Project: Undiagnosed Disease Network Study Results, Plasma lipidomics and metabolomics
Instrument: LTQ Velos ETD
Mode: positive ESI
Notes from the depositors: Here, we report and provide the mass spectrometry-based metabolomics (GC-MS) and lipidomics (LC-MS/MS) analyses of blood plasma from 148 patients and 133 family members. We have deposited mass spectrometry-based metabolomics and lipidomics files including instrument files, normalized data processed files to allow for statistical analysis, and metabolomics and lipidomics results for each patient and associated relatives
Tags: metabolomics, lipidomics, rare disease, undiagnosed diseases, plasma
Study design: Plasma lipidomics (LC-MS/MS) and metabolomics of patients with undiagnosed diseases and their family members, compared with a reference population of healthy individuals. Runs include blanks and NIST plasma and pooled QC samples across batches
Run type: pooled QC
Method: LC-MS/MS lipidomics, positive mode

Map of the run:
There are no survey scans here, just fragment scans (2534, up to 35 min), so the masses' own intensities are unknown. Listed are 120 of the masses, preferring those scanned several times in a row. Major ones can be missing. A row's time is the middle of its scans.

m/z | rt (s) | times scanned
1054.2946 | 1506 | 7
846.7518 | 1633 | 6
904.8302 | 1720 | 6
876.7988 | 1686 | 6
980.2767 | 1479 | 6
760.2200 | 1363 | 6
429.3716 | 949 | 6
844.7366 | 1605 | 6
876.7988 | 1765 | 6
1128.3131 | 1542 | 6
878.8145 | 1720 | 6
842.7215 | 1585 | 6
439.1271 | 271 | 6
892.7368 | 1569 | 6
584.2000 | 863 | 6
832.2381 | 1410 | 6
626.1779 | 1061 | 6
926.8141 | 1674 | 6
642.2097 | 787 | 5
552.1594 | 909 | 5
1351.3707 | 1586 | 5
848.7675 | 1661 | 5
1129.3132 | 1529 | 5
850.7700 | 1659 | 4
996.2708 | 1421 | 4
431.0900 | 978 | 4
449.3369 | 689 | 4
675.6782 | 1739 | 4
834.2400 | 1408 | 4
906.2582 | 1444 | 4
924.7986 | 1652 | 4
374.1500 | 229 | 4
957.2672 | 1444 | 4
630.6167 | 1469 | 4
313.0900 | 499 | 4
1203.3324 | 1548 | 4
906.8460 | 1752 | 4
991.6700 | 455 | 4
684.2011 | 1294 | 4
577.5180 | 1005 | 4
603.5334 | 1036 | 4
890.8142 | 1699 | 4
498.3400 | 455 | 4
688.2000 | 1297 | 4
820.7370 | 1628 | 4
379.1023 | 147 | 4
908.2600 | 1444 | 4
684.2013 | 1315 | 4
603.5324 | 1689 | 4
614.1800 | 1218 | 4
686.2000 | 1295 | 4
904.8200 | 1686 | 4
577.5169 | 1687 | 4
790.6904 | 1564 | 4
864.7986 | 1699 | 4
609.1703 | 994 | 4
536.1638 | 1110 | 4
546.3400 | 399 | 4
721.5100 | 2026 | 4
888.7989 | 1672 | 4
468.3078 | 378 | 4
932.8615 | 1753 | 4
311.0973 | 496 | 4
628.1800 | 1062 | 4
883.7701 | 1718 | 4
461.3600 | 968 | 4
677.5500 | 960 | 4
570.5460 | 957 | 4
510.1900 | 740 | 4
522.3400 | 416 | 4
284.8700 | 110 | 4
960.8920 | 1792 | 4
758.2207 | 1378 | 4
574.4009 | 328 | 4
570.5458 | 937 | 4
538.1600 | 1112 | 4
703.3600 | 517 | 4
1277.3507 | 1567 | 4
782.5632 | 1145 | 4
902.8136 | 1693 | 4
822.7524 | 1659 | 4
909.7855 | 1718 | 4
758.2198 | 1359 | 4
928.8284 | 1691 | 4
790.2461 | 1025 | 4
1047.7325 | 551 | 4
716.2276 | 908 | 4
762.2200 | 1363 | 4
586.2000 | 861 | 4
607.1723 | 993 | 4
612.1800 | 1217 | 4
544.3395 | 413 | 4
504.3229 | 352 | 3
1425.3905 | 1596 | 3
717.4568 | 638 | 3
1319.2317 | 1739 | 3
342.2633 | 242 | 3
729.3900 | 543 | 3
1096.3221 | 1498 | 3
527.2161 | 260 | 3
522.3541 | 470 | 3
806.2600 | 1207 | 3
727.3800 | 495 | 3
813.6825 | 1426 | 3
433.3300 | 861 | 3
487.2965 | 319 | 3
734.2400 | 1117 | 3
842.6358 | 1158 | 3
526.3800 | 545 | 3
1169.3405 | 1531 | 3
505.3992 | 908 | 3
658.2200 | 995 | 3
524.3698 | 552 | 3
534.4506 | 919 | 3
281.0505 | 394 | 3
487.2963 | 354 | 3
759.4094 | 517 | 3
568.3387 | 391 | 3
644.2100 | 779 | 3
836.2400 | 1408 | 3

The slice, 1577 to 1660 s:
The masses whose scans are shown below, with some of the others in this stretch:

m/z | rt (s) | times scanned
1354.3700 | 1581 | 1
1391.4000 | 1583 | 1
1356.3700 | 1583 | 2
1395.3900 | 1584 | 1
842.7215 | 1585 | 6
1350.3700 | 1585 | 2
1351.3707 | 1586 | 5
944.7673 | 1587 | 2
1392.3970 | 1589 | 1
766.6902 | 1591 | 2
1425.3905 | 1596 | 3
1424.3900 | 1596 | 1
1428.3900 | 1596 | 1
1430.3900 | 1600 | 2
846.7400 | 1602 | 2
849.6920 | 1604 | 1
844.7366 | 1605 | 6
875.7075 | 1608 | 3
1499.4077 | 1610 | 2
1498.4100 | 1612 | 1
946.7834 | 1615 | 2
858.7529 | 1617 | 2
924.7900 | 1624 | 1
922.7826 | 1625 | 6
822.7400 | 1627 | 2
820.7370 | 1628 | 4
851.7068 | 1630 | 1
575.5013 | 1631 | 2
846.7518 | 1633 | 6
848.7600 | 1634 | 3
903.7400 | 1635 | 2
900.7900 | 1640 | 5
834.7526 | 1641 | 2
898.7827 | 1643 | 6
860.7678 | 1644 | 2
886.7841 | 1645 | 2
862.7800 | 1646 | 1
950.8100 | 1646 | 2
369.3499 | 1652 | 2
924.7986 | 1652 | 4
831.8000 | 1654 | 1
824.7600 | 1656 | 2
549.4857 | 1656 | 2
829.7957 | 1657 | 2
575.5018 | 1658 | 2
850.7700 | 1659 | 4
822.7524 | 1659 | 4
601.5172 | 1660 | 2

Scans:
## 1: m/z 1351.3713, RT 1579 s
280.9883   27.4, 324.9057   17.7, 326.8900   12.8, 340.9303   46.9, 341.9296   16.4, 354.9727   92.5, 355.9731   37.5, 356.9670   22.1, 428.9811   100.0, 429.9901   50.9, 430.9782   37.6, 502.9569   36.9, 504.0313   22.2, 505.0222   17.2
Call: Reads as siloxane background ion. A better scan would help confirm this.

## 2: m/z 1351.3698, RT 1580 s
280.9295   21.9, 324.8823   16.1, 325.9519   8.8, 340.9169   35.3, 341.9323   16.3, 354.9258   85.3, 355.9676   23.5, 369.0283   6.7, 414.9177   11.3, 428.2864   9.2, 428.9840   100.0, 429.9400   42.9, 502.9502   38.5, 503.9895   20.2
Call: Reads as siloxane background ion. A better scan would help confirm this.

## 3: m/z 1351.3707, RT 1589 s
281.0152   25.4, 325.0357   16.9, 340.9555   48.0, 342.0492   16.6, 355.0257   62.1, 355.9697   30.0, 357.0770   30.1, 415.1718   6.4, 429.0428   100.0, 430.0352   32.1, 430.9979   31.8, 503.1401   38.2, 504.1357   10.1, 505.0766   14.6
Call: Reads as siloxane background ion. A better scan would help confirm this.

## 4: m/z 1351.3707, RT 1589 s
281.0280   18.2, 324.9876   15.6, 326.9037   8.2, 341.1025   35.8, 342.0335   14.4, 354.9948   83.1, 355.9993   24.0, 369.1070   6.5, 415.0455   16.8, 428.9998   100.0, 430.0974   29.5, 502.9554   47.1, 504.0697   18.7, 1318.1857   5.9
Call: Reads as siloxane background ion. A better scan would help confirm this.

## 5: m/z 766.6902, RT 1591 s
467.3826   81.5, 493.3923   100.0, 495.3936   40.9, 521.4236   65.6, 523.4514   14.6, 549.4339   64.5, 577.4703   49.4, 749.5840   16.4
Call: The ion is C47H92NO6+. A better scan would help confirm this. Some main peaks are unassigned, so the spectrum may be mixed.

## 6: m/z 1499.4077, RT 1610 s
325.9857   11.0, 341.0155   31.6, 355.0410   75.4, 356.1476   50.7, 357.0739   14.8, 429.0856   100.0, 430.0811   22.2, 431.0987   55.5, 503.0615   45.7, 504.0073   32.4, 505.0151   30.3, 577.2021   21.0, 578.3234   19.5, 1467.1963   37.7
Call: Reads as siloxane background ion. A better scan would help confirm this.

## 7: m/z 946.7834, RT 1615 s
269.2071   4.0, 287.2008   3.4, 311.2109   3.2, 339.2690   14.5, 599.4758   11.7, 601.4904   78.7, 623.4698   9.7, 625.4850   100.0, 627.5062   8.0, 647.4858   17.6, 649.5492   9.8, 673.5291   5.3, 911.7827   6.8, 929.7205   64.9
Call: Tentative composition C61H104NO6+.

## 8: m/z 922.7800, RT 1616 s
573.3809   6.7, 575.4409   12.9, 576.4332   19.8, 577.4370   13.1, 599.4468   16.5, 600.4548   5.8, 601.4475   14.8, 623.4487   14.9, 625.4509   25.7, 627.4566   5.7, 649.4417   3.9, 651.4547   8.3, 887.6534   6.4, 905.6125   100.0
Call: Tentative composition C59H104NO6+. A better scan would help confirm this. Some main peaks are unassigned, so the spectrum may be mixed.

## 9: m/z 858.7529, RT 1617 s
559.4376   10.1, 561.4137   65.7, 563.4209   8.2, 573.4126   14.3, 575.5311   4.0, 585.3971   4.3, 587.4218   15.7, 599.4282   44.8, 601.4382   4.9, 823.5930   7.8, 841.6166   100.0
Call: The ion is C54H100NO6+. A better scan would help confirm this. Some main peaks are unassigned, so the spectrum may be mixed.

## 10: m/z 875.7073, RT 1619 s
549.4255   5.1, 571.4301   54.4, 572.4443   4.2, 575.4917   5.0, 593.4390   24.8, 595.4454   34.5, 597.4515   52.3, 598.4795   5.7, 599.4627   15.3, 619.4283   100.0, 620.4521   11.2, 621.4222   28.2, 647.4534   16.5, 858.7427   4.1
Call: The ion is C55H96NaO6+. A better scan would help confirm this.

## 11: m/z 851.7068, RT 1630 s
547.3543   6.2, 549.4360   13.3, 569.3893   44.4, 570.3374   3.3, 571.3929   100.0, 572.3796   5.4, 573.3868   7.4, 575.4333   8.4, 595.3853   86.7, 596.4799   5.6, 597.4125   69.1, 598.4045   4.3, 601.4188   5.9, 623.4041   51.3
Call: The ion is C53H96NaO6+. A better scan would help confirm this.

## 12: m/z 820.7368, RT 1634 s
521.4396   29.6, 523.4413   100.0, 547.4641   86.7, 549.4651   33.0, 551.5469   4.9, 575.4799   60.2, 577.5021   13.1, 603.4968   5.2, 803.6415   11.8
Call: The ion is C51H98NO6+. A better scan would help confirm this. Some main peaks are unassigned, so the spectrum may be mixed.

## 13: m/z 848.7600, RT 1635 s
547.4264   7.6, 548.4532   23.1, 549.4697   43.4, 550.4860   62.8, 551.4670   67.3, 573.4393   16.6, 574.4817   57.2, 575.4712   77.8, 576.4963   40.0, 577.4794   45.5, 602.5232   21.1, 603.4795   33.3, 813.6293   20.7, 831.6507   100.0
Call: Tentative composition C53H100NO6+. What was isolated is the M+2 isotope of that ion.

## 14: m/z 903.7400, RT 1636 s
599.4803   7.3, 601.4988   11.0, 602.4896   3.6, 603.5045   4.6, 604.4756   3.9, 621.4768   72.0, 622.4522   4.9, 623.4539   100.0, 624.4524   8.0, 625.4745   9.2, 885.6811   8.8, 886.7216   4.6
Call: The ion is C57H100NaO6+. A better scan would help confirm this. Some main peaks are unassigned, so the spectrum may be mixed.

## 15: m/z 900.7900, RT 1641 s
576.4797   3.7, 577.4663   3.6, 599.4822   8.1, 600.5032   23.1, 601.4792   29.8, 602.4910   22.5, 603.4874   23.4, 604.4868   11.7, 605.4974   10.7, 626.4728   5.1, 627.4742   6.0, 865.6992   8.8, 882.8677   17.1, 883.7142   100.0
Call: The ion is C57H104NO6+. What was isolated is the M+2 isotope of that ion.

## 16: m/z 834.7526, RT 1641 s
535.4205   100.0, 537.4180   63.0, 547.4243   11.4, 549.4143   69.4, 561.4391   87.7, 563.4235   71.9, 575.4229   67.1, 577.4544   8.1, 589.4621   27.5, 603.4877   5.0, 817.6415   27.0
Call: The ion is C52H100NO6+. A better scan would help confirm this. Some main peaks are unassigned, so the spectrum may be mixed.

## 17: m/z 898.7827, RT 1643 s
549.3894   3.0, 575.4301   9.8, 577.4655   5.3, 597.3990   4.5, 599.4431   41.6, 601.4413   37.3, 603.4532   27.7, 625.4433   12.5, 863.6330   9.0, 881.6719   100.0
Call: Tentative composition C57H104NO6+. A better scan would help confirm this. Some main peaks are unassigned, so the spectrum may be mixed.

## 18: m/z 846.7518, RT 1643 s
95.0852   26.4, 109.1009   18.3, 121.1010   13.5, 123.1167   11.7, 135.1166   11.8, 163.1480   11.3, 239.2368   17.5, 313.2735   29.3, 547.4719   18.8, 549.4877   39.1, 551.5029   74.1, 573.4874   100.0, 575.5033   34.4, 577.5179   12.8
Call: Peaks explained: 575.5033 C37H67O4+, 573.4874 C37H65O4+, 551.5029 C35H67O4+, 549.4877 C35H65O4+, 313.2735 C19H37O3+, 95.0852 C7H11+. Lipid: TG 50:3 (C53H96O6, [M+NH4]+).

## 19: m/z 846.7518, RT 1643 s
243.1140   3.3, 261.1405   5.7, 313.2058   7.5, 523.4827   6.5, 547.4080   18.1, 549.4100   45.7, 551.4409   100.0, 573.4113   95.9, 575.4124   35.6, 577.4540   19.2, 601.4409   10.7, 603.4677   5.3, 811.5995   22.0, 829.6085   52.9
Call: The ion is C53H100NO6+. A better scan would help confirm this. Some main peaks are unassigned, so the spectrum may be mixed.

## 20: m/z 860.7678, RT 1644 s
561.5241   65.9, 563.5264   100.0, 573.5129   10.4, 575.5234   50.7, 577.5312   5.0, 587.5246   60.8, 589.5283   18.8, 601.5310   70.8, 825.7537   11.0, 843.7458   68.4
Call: The ion is C54H102NO6+. Class: Glycerolipids.

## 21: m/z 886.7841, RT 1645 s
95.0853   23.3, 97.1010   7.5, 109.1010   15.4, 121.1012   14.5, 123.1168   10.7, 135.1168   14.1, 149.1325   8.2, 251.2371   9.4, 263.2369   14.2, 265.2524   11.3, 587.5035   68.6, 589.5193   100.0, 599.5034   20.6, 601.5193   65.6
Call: [M+NH4]+ of TG 53:4, C56H100O6 (rule-based lipid annotation). Sum composition; the individual chains are not resolved.

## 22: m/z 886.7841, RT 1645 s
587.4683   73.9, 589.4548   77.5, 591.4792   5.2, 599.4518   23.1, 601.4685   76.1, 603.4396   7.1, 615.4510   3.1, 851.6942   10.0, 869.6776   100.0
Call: Tentative composition C56H104NO6+. Some main peaks are unassigned, so the spectrum may be mixed.

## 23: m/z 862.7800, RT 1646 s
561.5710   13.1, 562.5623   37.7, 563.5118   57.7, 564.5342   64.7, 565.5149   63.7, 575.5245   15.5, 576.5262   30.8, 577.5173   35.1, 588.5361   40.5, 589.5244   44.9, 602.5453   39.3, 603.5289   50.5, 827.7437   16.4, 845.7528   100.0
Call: Losses from the precursor: NH3 to 845.7528, H2O + NH3 to 827.7437. Tentative composition C54H104NO6+. A better scan would help confirm this.

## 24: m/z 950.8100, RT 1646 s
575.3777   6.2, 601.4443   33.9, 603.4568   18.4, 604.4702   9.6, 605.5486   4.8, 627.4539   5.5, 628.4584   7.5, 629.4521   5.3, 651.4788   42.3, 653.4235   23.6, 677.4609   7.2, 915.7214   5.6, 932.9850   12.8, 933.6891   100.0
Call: Tentative composition C61H108NO6+. A better scan would help confirm this. Some main peaks are unassigned, so the spectrum may be mixed.

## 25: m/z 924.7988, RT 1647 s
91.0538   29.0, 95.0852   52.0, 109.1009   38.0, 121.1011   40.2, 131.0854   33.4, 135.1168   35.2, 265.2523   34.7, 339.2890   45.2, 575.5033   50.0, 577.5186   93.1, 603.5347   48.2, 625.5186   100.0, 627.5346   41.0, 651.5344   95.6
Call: triacylglycerol; TG 56:6; C59H102O6; [M+NH4]+. Only the total of carbons and double bonds is known.

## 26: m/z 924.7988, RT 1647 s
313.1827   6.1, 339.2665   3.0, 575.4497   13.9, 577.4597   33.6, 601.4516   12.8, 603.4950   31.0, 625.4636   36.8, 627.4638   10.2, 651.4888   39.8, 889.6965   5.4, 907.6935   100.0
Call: The ion is C59H106NO6+. A better scan would help confirm this. Some main peaks are unassigned, so the spectrum may be mixed.

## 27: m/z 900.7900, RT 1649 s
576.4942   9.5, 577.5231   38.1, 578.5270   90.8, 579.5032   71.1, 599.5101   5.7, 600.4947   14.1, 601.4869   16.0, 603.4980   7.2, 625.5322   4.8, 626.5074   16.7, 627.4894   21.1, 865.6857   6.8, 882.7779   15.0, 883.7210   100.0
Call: The ion is C57H104NO6+. What was isolated is the M+2 isotope of that ion.

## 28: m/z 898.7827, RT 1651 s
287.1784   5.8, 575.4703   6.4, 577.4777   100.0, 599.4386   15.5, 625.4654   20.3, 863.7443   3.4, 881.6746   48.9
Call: Tentative composition C57H104NO6+.

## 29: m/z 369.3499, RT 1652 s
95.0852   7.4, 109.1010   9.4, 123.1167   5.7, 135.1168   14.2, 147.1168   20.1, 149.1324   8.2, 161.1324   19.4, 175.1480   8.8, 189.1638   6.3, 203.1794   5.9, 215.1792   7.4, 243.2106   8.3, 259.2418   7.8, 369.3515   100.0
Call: The ion is C27H45+. Class: Steroids and steroid derivatives.

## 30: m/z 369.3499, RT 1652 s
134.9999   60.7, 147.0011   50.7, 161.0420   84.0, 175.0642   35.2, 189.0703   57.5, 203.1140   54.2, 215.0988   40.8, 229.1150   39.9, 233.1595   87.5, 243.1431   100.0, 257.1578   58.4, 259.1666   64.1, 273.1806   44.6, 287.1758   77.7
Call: The ion is C27H45+. A better scan would help confirm this. Some main peaks are unassigned, so the spectrum may be mixed.

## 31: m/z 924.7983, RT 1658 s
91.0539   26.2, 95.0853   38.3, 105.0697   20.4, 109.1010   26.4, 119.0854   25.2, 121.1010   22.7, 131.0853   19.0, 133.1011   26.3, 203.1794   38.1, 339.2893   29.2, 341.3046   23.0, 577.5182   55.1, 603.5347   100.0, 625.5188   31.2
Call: Peaks explained: 603.5347 C39H71O4+, 577.5182 C37H69O4+, 203.1794 C15H23+, 95.0853 C7H11+. triacylglycerol; TG 56:6; C59H102O6; [M+NH4]+.

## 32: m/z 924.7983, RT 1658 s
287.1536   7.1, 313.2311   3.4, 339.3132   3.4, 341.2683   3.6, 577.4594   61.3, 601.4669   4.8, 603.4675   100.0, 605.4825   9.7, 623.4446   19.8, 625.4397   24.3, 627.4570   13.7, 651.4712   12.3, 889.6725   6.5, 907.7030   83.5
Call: The ion is C59H106NO6+. A better scan would help confirm this. Some main peaks are unassigned, so the spectrum may be mixed.

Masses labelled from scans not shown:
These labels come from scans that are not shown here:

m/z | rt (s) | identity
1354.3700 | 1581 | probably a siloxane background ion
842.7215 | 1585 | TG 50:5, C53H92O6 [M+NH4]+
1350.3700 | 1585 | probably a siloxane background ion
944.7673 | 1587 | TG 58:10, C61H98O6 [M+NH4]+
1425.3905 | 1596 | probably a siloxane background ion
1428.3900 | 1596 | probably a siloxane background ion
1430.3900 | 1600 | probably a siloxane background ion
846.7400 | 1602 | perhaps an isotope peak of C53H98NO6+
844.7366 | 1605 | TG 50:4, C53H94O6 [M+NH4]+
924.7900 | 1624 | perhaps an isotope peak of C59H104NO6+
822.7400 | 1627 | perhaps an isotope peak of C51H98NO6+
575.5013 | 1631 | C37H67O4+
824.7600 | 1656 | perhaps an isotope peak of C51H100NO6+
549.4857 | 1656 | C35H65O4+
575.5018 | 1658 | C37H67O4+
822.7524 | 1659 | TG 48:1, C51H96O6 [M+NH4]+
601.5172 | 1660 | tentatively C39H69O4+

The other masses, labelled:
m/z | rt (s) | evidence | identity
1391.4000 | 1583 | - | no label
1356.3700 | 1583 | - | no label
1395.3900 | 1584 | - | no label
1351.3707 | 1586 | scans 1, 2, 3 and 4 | probably a siloxane background ion
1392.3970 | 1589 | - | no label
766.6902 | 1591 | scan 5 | probably C47H92NO6+ (the spectrum may be mixed)
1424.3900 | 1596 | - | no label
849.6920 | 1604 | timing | probably [M+Na]+ of the molecule that gives 844.7366 (TG 50:4)
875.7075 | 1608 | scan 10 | probably C55H96NaO6+
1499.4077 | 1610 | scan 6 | probably a siloxane background ion
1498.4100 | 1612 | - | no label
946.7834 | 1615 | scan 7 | tentatively C61H104NO6+
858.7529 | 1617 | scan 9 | probably C54H100NO6+ (the spectrum may be mixed)
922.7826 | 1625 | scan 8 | tentatively C59H104NO6+ (the spectrum may be mixed)
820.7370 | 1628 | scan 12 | probably C51H98NO6+ (the spectrum may be mixed)
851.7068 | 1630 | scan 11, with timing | probably [M+Na]+ of the molecule that gives 846.7518 (TG 50:3)
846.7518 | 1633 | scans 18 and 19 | TG 50:3, C53H96O6 [M+NH4]+
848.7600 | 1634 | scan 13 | perhaps an isotope peak of C53H100NO6+
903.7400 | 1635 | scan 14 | probably C57H100NaO6+ (the spectrum may be mixed)
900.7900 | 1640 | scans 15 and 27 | perhaps an isotope peak of C57H104NO6+
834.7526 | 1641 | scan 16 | probably C52H100NO6+ (the spectrum may be mixed)
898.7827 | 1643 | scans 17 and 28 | tentatively C57H104NO6+ (the spectrum may be mixed)
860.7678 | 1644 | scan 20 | C54H102NO6+
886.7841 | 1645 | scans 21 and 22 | TG 53:4, C56H100O6 [M+NH4]+
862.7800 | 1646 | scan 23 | tentatively C54H104NO6+
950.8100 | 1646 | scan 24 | tentatively C61H108NO6+ (the spectrum may be mixed)
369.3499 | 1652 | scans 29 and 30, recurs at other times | C27H45+ (perhaps background, or a peak's tail)
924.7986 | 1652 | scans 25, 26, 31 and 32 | TG 56:6, C59H102O6 [M+NH4]+
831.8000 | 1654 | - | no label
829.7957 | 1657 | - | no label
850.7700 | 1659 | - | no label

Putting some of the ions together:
- At 1605 s, 2 masses probably come from one molecule, TG 50:4 (C53H94O6): 844.7366 [M+NH4]+ and 849.6920 [M+Na]+.
- At 1633 s, 2 masses probably come from one molecule, TG 50:3 (C53H96O6): 846.7518 [M+NH4]+ and 851.7068 [M+Na]+.